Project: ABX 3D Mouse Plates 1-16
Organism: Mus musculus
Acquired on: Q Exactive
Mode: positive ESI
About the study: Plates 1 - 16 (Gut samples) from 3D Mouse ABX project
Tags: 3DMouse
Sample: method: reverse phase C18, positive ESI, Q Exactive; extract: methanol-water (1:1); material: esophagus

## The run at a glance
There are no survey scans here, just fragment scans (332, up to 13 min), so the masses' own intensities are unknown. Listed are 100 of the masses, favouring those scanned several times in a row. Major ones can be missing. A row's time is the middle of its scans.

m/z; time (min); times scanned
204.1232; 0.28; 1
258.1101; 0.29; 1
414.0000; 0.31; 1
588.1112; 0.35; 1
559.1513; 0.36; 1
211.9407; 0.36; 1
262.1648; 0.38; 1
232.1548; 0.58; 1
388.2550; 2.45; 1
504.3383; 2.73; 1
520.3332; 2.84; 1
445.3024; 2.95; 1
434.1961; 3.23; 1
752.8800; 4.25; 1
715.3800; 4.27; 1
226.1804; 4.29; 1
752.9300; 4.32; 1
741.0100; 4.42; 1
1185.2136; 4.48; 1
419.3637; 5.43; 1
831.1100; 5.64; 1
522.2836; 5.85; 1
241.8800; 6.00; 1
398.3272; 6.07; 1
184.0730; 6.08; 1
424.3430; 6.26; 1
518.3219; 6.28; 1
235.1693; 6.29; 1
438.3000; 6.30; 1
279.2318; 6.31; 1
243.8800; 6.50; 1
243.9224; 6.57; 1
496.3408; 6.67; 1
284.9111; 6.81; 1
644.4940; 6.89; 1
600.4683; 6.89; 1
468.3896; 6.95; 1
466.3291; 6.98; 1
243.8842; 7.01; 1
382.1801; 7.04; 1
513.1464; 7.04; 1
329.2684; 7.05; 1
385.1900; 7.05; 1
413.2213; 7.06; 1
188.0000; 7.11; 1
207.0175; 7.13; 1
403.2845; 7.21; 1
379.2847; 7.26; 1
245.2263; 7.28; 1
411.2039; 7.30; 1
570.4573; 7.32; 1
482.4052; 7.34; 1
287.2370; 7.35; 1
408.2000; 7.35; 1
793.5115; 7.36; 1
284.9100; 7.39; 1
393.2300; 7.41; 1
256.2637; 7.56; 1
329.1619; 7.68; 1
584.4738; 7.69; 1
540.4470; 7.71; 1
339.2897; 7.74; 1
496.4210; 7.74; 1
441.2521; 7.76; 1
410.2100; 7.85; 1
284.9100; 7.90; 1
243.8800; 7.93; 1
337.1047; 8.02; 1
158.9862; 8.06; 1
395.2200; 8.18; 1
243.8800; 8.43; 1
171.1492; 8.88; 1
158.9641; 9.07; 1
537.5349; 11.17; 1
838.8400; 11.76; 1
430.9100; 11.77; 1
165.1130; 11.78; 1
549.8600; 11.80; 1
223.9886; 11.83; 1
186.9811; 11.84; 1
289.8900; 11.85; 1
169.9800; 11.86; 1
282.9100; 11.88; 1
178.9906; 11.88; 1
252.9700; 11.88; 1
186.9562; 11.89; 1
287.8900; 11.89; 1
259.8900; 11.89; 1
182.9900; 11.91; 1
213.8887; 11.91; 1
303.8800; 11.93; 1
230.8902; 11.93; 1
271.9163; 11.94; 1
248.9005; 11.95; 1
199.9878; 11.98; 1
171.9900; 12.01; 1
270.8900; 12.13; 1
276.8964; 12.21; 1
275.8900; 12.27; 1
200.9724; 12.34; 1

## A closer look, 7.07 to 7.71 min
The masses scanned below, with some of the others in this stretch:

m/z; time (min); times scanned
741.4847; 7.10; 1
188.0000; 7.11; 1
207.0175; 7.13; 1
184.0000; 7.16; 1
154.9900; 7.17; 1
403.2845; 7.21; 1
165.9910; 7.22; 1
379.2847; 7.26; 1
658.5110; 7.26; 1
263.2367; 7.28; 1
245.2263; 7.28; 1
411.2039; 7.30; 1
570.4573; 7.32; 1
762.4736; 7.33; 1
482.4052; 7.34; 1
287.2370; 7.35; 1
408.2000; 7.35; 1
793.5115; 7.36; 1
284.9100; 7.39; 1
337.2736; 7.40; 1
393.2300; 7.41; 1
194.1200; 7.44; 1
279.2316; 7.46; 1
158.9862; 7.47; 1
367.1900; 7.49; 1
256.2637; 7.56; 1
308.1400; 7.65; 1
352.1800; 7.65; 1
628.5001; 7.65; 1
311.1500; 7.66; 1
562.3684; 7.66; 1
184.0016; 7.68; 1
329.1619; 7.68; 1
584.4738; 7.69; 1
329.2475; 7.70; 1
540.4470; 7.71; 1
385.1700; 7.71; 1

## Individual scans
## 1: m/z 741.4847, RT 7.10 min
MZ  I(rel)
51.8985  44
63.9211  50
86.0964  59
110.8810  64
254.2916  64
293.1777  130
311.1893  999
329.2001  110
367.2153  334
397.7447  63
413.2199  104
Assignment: Low-mass fragments fit 86.0964 C5H12N+. Formula candidates: C46H65N2O6+ 0.11.

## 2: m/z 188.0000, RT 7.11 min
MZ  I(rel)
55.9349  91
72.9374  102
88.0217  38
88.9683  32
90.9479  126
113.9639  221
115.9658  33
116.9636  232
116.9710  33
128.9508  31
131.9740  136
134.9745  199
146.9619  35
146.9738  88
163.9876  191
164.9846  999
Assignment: Reads as inorganic or metal-containing ion.

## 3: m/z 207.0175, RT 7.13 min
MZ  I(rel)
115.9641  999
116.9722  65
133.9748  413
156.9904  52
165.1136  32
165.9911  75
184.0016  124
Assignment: Reads as inorganic or metal-containing ion. This scan alone may not settle the call.

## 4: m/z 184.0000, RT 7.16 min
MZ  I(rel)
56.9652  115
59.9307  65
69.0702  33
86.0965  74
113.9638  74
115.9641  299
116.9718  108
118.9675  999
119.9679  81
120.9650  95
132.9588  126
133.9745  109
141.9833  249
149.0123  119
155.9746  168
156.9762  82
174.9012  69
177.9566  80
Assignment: Reads as inorganic or metal-containing ion.

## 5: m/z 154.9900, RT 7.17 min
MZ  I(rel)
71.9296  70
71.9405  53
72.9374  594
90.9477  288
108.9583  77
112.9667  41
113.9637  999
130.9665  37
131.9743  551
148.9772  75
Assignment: Reads as inorganic or metal-containing ion.

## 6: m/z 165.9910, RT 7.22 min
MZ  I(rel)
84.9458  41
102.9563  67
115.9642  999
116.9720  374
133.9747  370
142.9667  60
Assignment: Reads as inorganic or metal-containing ion.

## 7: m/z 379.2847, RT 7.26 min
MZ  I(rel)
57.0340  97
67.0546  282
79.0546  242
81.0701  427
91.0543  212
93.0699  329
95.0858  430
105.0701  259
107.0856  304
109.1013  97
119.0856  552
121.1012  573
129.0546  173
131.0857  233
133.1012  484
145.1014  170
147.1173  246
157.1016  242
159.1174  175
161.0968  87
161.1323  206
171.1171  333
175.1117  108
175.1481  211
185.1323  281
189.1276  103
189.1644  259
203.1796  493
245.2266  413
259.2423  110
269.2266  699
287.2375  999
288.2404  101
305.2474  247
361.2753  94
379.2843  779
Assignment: Ion C23H39O4+, likely [M+H]+ of C23H38O4; structure open. Likely class: Glycerolipids.
Fragment ions:
- m/z 379.2843 C23H39O4+ (precursor)
- m/z 361.2753 C23H37O3+
- m/z 305.2474 C20H33O2+
- m/z 287.2375 C20H31O+
- m/z 269.2266 C20H29+
- m/z 259.2423 C19H31+
- m/z 245.2266 C18H29+
- m/z 203.1796 C15H23+
- m/z 189.1644 C14H21+
- m/z 189.1276 C13H17O+
- m/z 185.1323 C14H17+
- m/z 175.1481 C13H19+
- m/z 175.1117 C12H15O+
- m/z 171.1171 C13H15+
- m/z 161.1323 C12H17+
- m/z 161.0968 C11H13O+
- m/z 159.1174 C12H15+
- m/z 157.1016 C12H13+
- m/z 147.1173 C11H15+
- m/z 145.1014 C11H13+
- m/z 133.1012 C10H13+
- m/z 131.0857 C10H11+
- m/z 129.0546 C6H9O3+
- m/z 121.1012 C9H13+
- m/z 119.0856 C9H11+
- m/z 109.1013 C8H13+
- m/z 107.0856 C8H11+
- m/z 105.0701 C8H9+
- m/z 95.0858 C7H11+
- m/z 93.0699 C7H9+
- m/z 91.0543 C7H7+
- m/z 81.0701 C6H9+
- m/z 79.0546 C6H7+
- m/z 67.0546 C5H7+
- m/z 57.0340 C3H5O+

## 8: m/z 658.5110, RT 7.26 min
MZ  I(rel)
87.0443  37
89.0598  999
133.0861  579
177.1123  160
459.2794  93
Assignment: Ion C33H72NO11+, likely [M+NH4]+ of C33H68O11; structure open. Likely class: Organooxygen compounds.
Fragment ions:
- m/z 459.2794 C20H43O11+
- m/z 177.1123 C8H17O4+
- m/z 133.0861 C6H13O3+
- m/z 89.0598 C4H9O2+
Possible structures for C33H68O11 [M+NH4]+ (probability):
- C13-Alcohol-10-ethoxylate, CCCCCCCCCCCCCOCCOCCOCCOCCOCCOCCOCCOCCOCCOCCO 23%
- CCCCCCCCCCCC(C)OCCOCCOCCOCCOCCOCCOCCOCCOCCOCCO 20%
- CC(C)CCCCCCCCCCOCCOCCOCCOCCOCCOCCOCCOCCOCCOCCO 5%
- other 52%

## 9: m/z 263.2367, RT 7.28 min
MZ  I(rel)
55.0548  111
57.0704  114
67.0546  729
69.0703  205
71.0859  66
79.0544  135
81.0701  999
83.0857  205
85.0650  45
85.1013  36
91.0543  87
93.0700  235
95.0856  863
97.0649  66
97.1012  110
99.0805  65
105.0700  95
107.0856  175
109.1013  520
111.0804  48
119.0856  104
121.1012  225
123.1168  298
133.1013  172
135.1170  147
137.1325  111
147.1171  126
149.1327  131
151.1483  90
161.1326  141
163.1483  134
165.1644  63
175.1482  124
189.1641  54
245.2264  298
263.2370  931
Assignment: The ion is C18H31O+. Likely class: Fatty Acyls.
Fragment ions:
- m/z 263.2370 C18H31O+ (precursor)
- m/z 245.2264 C18H29+
- m/z 189.1641 C14H21+
- m/z 175.1482 C13H19+
- m/z 165.1644 C12H21+
- m/z 163.1483 C12H19+
- m/z 161.1326 C12H17+
- m/z 151.1483 C11H19+
- m/z 149.1327 C11H17+
- m/z 147.1171 C11H15+
- m/z 137.1325 C10H17+
- m/z 135.1170 C10H15+
- m/z 133.1013 C10H13+
- m/z 123.1168 C9H15+
- m/z 121.1012 C9H13+
- m/z 119.0856 C9H11+
- m/z 111.0804 C7H11O+
- m/z 109.1013 C8H13+
- m/z 107.0856 C8H11+
- m/z 105.0700 C8H9+
- m/z 99.0805 C6H11O+
- m/z 97.1012 C7H13+
- m/z 97.0649 C6H9O+
- m/z 95.0856 C7H11+
- m/z 93.0700 C7H9+
- m/z 91.0543 C7H7+
- m/z 85.0650 C5H9O+
- m/z 83.0857 C6H11+
- m/z 81.0701 C6H9+
- m/z 79.0544 C6H7+
- m/z 71.0859 C5H11+
- m/z 69.0703 C5H9+
- m/z 67.0546 C5H7+
- m/z 57.0704 C4H9+
- m/z 55.0548 C4H7+

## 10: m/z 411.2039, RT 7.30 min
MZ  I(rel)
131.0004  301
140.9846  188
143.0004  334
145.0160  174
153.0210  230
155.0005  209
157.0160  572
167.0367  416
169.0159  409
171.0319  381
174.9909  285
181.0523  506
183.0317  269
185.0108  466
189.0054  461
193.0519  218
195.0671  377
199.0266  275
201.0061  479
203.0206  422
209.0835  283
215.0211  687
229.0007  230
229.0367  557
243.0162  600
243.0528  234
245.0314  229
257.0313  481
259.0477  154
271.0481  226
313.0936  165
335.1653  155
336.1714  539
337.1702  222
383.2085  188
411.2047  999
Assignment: Reads as metal adduct ion.

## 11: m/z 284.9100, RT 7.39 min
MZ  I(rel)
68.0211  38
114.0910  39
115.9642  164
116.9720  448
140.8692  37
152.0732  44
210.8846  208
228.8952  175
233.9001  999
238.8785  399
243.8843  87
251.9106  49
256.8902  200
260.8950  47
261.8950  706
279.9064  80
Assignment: Reads as inorganic or metal-containing ion.

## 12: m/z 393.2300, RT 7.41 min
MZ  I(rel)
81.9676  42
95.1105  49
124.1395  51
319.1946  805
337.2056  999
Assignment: Formula candidates: C22H34ClN2O2+ 0.14.

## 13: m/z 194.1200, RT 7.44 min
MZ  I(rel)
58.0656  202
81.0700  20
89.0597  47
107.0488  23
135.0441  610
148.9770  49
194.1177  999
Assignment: Ion C11H16NO2+, likely [M+H]+ of C11H15NO2; structure open.
Fragment ions:
- m/z 194.1177 C11H16NO2+ (precursor)
- m/z 135.0441 C8H7O2+
- m/z 58.0656 C3H8N+
Possible structures for C11H15NO2 [M+H]+ (probability):
- Butyl 4-aminobenzoate, CCCCOC(=O)c1ccc(N)cc1 35%
- pentyl pyridine-4-carboxylate, CCCCCOC(=O)c1ccncc1 4%
- other 61%

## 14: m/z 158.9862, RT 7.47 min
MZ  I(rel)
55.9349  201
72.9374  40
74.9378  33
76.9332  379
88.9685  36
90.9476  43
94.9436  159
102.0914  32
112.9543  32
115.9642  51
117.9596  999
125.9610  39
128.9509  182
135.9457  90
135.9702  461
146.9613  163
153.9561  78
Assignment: Reads as inorganic or metal-containing ion.

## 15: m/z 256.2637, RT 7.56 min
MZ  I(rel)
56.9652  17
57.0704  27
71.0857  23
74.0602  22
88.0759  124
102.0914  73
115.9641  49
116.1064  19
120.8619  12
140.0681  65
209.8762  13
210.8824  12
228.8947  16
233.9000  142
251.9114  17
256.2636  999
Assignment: [M+H]+ of C16H33NO; probably Palmitamide, CCCCCCCCCCCCCCCC(N)=O or a near isomer.

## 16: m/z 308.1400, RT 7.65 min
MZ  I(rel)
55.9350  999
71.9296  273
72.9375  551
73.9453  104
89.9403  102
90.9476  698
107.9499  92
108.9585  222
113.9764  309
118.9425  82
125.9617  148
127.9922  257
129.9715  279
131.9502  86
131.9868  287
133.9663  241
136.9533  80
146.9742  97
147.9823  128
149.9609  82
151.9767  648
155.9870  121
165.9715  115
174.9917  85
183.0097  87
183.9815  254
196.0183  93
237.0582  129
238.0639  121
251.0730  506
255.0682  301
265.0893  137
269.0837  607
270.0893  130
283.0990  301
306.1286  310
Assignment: Reads as iron adduct ion (FeC12H27N3ONa+).

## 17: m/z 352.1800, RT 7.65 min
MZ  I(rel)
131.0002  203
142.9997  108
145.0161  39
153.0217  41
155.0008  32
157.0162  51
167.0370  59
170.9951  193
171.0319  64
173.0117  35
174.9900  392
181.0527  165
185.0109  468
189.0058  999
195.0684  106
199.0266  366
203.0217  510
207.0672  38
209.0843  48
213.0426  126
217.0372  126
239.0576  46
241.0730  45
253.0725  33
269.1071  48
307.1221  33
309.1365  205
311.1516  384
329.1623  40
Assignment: Reads as metal adduct ion.

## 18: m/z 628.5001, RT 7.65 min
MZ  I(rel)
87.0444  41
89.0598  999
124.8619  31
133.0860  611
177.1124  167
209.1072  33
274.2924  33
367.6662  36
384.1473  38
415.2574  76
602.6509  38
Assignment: [M+NH4]+ of C32H66O10; a weak lead is CCCCCCCCCCCCCCOCCOCCOCCOCCOCCOCCOCCOCCOCCO or something close to it. Likely class: Organooxygen compounds.
Fragment ions:
- m/z 177.1124 C8H17O4+
- m/z 133.0860 C6H13O3+
- m/z 89.0598 C4H9O2+
- m/z 87.0444 C4H7O2+

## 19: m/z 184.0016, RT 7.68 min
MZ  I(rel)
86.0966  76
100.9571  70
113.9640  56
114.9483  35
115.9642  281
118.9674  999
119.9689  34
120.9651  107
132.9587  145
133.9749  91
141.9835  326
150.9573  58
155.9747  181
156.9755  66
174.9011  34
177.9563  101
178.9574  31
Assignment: Reads as inorganic or metal-containing ion.

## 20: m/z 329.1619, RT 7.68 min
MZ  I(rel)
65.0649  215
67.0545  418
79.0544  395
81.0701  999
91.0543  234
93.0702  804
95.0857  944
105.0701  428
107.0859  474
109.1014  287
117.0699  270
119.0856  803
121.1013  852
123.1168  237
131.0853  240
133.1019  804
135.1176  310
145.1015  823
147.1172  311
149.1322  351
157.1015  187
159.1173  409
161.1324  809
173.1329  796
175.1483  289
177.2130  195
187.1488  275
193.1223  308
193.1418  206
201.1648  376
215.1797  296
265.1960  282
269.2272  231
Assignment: Low-mass fragments fit 173.1329 C13H17+, 161.1324 C12H17+, 159.1173 C12H15+, 157.1015 C12H13+, 149.1322 C11H17+, 147.1172 C11H15+, 145.1015 C11H13+, 135.1176 C10H15+, 133.1019 C10H13+, 131.0853 C10H11+, 123.1168 C9H15+, 121.1013 C9H13+, 119.0856 C9H11+, 117.0699 C9H9+, 109.1014 C8H13+, 107.0859 C8H11+, 105.0701 C8H9+, 95.0857 C7H11+, 93.0702 C7H9+, 91.0543 C7H7+, 81.0701 C6H9+, 79.0544 C6H7+, 67.0545 C5H7+. Often a marker: 91.0543 (benzyl or tropylium); isomers are possible. Formula candidates: C15H26N2O4P+ 0.17.

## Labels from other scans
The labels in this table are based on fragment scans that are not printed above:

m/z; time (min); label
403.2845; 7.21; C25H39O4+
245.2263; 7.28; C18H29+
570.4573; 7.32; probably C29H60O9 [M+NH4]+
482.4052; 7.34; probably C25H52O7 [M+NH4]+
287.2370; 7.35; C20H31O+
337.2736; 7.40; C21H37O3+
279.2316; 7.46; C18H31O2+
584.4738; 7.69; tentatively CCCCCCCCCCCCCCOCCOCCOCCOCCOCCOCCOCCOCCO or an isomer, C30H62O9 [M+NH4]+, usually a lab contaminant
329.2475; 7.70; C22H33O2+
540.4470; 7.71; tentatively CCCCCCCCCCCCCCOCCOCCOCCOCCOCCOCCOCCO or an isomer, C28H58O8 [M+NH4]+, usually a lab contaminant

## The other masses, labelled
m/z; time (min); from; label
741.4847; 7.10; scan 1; unlabelled
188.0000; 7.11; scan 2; probably an inorganic or metal-containing ion
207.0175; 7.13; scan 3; probably an inorganic or metal-containing ion
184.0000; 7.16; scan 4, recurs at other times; probably an inorganic or metal-containing ion (perhaps background, or a peak's tail)
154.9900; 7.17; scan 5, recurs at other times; probably an inorganic or metal-containing ion (perhaps background, or a peak's tail)
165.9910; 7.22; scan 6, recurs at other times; probably an inorganic or metal-containing ion (perhaps background, or a peak's tail)
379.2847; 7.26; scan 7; probably C23H38O4 [M+H]+
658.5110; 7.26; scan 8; probably C33H68O11 [M+NH4]+
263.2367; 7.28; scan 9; C18H31O+
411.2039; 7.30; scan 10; probably a metal adduct ion
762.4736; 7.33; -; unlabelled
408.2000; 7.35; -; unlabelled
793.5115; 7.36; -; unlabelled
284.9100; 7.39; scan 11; probably an inorganic or metal-containing ion
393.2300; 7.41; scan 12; unlabelled
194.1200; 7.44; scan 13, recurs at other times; probably C11H15NO2 [M+H]+ (perhaps background, or a peak's tail)
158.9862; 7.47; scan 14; probably an inorganic or metal-containing ion
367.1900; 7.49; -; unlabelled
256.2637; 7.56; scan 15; likely Palmitamide or an isomer, C16H33NO [M+H]+, usually a lab contaminant
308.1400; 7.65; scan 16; probably an iron adduct ion
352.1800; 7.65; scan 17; probably a metal adduct ion
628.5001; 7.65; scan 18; tentatively CCCCCCCCCCCCCCOCCOCCOCCOCCOCCOCCOCCOCCOCCO or an isomer, C32H66O10 [M+NH4]+, usually a lab contaminant
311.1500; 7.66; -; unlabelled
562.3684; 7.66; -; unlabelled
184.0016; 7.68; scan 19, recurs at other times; probably an inorganic or metal-containing ion (perhaps background, or a peak's tail)
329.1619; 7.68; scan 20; unlabelled
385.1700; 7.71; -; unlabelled